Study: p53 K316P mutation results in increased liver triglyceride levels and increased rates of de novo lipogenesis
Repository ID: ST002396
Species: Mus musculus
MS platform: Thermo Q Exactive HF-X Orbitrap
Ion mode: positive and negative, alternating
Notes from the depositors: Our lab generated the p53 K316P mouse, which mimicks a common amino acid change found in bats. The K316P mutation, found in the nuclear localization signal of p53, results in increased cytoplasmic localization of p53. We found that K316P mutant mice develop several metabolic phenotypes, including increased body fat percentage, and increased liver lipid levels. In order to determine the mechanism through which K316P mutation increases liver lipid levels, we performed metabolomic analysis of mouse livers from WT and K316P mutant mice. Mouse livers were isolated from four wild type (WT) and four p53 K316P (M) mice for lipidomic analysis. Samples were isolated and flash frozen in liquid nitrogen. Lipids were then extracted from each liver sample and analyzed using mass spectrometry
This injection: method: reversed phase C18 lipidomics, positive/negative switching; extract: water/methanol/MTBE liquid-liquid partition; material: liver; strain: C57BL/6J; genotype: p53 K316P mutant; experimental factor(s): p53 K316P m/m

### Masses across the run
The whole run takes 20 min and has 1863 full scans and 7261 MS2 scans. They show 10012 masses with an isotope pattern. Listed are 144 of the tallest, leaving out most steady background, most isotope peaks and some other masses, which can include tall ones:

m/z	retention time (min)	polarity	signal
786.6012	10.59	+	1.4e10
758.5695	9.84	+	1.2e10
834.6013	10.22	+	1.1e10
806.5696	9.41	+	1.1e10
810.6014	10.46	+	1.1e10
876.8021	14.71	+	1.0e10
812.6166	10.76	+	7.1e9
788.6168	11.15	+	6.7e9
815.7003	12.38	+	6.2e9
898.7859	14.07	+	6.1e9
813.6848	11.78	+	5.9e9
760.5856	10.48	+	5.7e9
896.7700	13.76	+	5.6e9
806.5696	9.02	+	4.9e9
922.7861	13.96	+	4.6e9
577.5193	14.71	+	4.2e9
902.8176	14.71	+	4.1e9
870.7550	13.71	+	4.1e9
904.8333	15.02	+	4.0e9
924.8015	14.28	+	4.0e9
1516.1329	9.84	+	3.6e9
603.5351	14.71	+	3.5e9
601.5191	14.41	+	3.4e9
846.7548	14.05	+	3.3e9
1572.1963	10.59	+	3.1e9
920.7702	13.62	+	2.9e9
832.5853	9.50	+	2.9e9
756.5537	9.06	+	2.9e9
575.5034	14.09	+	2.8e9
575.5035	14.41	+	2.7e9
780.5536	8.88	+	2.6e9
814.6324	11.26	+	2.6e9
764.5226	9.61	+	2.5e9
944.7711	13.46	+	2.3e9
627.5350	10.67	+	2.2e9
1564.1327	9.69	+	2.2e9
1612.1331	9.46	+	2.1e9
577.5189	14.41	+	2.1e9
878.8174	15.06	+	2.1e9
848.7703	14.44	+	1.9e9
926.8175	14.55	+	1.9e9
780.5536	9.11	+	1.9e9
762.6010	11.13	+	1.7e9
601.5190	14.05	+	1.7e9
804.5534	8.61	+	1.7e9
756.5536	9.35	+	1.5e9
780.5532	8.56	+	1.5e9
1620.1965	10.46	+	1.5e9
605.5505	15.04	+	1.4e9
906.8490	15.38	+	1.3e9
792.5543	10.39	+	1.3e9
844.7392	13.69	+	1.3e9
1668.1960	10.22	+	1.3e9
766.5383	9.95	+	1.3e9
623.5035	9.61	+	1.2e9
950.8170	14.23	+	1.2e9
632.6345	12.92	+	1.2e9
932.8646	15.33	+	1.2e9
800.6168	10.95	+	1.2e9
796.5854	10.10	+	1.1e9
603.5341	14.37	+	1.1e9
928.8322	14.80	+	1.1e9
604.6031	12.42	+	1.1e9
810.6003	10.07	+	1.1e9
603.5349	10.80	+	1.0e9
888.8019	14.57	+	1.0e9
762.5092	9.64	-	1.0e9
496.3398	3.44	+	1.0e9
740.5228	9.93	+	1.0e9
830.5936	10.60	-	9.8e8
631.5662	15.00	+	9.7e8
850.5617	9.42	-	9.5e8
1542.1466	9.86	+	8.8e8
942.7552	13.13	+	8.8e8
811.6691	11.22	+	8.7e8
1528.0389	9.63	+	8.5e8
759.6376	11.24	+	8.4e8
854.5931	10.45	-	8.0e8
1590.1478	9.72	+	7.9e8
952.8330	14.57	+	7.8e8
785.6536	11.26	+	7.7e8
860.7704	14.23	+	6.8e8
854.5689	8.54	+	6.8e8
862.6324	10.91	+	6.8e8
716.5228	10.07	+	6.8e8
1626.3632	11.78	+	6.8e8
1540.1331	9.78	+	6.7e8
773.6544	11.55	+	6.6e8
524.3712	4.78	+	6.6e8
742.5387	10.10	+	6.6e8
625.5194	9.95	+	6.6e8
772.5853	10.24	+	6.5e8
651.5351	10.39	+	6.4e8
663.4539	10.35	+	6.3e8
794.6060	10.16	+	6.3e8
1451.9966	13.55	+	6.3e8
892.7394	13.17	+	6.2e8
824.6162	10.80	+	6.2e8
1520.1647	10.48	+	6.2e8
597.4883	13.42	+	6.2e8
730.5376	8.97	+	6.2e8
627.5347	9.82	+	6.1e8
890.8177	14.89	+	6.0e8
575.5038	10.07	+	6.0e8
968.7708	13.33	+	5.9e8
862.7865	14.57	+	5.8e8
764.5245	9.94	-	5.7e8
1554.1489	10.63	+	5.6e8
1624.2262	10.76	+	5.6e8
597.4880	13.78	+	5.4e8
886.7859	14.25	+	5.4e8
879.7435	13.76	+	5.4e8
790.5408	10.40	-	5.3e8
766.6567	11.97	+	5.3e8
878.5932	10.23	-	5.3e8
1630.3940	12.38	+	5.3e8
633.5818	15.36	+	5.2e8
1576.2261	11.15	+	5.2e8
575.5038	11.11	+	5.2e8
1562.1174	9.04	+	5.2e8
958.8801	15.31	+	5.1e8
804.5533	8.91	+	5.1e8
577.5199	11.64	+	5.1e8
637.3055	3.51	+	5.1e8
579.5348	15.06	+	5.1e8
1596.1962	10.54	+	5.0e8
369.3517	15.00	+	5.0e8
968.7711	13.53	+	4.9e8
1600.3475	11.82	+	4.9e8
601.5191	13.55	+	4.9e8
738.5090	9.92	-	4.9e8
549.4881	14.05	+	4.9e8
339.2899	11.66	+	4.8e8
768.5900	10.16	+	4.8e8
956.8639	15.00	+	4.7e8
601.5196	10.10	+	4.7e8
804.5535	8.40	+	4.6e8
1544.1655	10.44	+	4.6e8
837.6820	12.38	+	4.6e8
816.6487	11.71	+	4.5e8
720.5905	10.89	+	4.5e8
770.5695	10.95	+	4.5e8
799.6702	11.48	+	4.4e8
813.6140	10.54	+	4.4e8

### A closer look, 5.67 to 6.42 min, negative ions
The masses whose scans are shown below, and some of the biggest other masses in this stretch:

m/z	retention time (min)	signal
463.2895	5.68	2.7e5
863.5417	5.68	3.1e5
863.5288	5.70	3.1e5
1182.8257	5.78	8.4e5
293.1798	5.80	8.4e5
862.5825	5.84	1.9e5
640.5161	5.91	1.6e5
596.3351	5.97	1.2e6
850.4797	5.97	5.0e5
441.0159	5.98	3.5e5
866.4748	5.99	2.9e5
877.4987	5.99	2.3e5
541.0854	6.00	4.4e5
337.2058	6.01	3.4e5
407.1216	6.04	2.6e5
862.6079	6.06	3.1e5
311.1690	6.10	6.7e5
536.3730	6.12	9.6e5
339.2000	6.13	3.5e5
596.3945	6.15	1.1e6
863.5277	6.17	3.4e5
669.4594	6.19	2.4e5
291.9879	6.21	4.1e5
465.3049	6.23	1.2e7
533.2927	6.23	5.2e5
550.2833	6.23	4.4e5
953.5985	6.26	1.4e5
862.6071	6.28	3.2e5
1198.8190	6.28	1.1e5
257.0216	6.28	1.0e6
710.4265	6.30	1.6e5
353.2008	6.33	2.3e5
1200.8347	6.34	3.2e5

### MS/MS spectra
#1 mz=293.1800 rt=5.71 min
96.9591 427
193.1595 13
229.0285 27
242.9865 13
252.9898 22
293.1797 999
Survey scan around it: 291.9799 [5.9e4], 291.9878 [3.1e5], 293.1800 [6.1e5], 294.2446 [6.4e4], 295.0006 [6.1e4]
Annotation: C14H29O4S-; most likely C14H30O4S as [M-H]-. No structure assigned.

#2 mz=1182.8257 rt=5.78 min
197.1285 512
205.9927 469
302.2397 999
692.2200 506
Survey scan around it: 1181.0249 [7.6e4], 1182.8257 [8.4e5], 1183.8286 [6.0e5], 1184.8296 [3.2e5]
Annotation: Ion formula probably C62H108N11O11-. This ion alone may not settle the call.

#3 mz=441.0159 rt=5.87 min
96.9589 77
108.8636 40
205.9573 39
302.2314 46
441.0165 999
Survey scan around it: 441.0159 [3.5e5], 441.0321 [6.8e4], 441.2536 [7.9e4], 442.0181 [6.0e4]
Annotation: Reads as inorganic or metal-containing ion.

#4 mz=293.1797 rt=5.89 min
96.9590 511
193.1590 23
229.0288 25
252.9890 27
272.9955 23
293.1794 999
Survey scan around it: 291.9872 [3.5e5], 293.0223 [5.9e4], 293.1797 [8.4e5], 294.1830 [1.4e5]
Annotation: C14H29O4S-; most likely C14H30O4S as [M-H]-. No structure assigned.

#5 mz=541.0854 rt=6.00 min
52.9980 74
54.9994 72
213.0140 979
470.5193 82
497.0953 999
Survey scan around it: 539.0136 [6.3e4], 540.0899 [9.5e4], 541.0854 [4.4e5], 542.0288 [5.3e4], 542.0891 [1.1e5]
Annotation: Formula candidates: C30H16F3N2O3S-, score 0.25.

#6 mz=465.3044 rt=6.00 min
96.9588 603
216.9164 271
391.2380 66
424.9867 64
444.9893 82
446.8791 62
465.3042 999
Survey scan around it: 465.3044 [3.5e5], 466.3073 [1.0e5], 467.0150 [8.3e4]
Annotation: Ion formula C27H45O4S-; adduct and structure open.

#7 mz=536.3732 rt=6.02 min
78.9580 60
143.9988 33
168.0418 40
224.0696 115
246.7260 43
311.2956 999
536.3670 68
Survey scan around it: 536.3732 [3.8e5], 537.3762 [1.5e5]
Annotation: C27H55NO7P-; most likely C27H56NO7P as [M-H]-. No structure assigned. Class: Glycerophospholipids.
Chance of each structure:
CCCCCCCCCCCCCCCCCCCC(=O)OCC(O)COP(=O)(O)OCCN(C)C as [M-H]- 48%
CCCCCCCCCCCCCCCCCCOC(=O)CC(O)COP(=O)(O)OCC[N+](C)(C)C as [M-H]- 4%
other 48%
Peak assignments:
224.0696: C7H15NO5P-
311.2956: C20H39O2-

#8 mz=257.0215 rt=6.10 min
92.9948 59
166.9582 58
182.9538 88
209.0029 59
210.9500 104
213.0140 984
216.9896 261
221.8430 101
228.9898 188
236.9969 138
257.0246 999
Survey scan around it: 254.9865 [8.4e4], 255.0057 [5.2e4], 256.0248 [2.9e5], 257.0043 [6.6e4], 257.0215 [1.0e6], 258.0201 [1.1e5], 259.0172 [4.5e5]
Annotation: Reads as nickel adduct ion (NiC6H16N2O3Cl-). This scan alone may not settle the call.

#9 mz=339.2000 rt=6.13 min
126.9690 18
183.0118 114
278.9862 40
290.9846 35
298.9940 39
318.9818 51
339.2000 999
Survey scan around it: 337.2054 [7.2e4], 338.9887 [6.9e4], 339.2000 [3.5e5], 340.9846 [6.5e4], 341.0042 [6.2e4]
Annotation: C19H31O3S-; most likely C19H32O3S as [M-H]-. No structure assigned.

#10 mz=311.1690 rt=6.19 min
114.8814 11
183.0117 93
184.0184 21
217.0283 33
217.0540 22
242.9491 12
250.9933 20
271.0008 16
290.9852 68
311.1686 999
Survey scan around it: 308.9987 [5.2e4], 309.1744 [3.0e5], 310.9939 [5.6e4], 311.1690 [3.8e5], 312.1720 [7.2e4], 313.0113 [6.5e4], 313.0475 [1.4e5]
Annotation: C17H27O3S-; most likely C17H28O3S as [M-H]-. No structure assigned.

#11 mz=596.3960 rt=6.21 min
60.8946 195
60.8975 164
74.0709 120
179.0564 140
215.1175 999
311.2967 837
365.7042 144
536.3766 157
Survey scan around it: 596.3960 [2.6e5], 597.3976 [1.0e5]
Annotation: Level 3: LPC 20:0 | C28H58NO7P | [M+HCOO]-.
Peak assignments:
179.0564: C6H11O6-
311.2967: C20H39O2-

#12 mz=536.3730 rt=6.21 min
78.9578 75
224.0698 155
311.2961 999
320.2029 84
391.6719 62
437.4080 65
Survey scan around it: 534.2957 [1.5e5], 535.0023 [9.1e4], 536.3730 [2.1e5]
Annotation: C27H55NO7P-; most likely C27H56NO7P as [M-H]-. No structure assigned. Class: Glycerophospholipids.
Chance of each structure:
CCCCCCCCCCCCCCCCCCCC(=O)OCC(O)COP(=O)(O)OCCN(C)C as [M-H]- 46%
CCCCCCCCCCCCCCCCCCOC(=O)CC(O)COP(=O)(O)OCC[N+](C)(C)C as [M-H]- 4%
other 50%
Peak assignments:
224.0698: C7H15NO5P-
311.2961: C20H39O2-

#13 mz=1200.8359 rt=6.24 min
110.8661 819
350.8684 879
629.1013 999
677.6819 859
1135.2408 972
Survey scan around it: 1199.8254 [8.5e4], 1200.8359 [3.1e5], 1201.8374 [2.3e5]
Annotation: Ion formula probably C62H110N11O12-. Some main peaks are unassigned, so the spectrum may be mixed.

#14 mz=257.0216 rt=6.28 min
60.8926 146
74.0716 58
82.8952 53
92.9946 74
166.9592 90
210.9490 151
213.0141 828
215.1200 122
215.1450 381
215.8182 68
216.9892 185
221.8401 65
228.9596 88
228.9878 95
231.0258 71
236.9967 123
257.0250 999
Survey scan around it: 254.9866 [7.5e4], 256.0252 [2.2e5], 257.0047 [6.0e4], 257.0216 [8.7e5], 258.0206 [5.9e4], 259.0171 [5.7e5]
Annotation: Reads as nickel adduct ion (NiC6H16N2O3Cl-). This scan alone may not settle the call.

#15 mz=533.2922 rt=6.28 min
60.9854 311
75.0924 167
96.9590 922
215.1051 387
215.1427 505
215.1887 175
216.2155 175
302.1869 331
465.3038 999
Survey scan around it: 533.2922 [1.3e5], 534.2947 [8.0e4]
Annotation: This mass peaks at the same time as that of scan 6, and together they fit one molecule, C27H46O4S, as [M-H]- there and [M-H+HCOONa]- here. The ion is then C28H46NaO6S-.

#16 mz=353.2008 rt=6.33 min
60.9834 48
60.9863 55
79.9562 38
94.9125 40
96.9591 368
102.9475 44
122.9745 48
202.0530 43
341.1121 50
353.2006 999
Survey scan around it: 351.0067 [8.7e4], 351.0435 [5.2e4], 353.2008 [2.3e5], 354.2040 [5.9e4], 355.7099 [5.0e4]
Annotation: Ion formula C16H33O6S-; adduct and structure open. This ion alone may not settle the call.

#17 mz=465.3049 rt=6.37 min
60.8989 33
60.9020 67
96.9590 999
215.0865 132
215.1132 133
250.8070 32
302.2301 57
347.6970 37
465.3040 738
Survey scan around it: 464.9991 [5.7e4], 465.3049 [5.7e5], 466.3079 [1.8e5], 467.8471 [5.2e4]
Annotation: Ion formula C27H45O4S-; adduct and structure open.

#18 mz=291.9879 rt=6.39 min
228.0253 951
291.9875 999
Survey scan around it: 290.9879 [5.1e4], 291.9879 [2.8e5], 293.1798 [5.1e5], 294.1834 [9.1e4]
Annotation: Ion formula probably C8H4F6NO2S-.
Chance of each structure for C8H5F6NO2S [M-H]-:
3,5-bis(trifluoromethyl)benzenesulfonamide, NS(=O)(=O)c1cc(C(F)(F)F)cc(C(F)(F)F)c1 11%
1-(sulfinoamino)-3,5-bis(trifluoromethyl)benzene, O=S(O)Nc1cc(C(F)(F)F)cc(C(F)(F)F)c1 4%
other 85%
Peak assignments:
228.0253: C8H4F6N- loss of O2S
291.9875: C8H4F6NO2S- (precursor)

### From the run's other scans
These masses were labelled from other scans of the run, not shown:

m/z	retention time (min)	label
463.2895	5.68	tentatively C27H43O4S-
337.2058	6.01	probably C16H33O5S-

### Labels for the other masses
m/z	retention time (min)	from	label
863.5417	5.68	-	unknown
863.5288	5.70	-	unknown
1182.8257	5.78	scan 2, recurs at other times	tentatively C62H108N11O11- (perhaps background, or a peak's tail)
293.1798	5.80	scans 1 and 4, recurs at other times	probably C14H30O4S [M-H]- (perhaps background, or a peak's tail)
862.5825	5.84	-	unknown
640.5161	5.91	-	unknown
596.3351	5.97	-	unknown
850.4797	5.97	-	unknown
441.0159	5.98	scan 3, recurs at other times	probably an inorganic or metal-containing ion (perhaps background, or a peak's tail)
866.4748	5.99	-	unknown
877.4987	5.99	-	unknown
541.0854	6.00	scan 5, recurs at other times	unknown (perhaps background, or a peak's tail)
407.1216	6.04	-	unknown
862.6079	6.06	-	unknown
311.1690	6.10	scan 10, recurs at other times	probably C17H28O3S [M-H]- (perhaps background, or a peak's tail)
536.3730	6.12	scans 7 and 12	probably C27H56NO7P [M-H]-
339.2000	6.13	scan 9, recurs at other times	probably C19H32O3S [M-H]- (perhaps background, or a peak's tail)
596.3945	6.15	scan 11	LPC 20:0, C28H58NO7P [M+HCOO]-
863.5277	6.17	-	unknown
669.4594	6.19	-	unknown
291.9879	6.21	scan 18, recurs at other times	tentatively C8H4F6NO2S- (perhaps background, or a peak's tail)
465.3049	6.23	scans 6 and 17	probably C27H45O4S-, which with 533.2927 and 953.5985 fits [M-H]- of C27H46O4S
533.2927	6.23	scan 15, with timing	probably [M-H+HCOONa]- of the molecule that gives 465.3049 (C27H46O4S)
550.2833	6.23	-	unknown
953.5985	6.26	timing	probably [2M+Na-2H]- of the molecule that gives 465.3049 (C27H46O4S)
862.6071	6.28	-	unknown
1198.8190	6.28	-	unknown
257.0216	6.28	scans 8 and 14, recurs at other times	probably a nickel adduct ion (perhaps background, or a peak's tail)
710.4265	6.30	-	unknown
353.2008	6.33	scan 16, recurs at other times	probably C16H33O6S- (perhaps background, or a peak's tail)
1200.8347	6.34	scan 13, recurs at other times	tentatively C62H110N11O12- (the spectrum may be mixed) (perhaps background, or a peak's tail)

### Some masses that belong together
- At 6.23 min, 3 masses probably come from one molecule, C27H46O4S: 465.3049 [M-H]-, 533.2927 [M-H+HCOONa]- and 953.5985 [2M+Na-2H]-.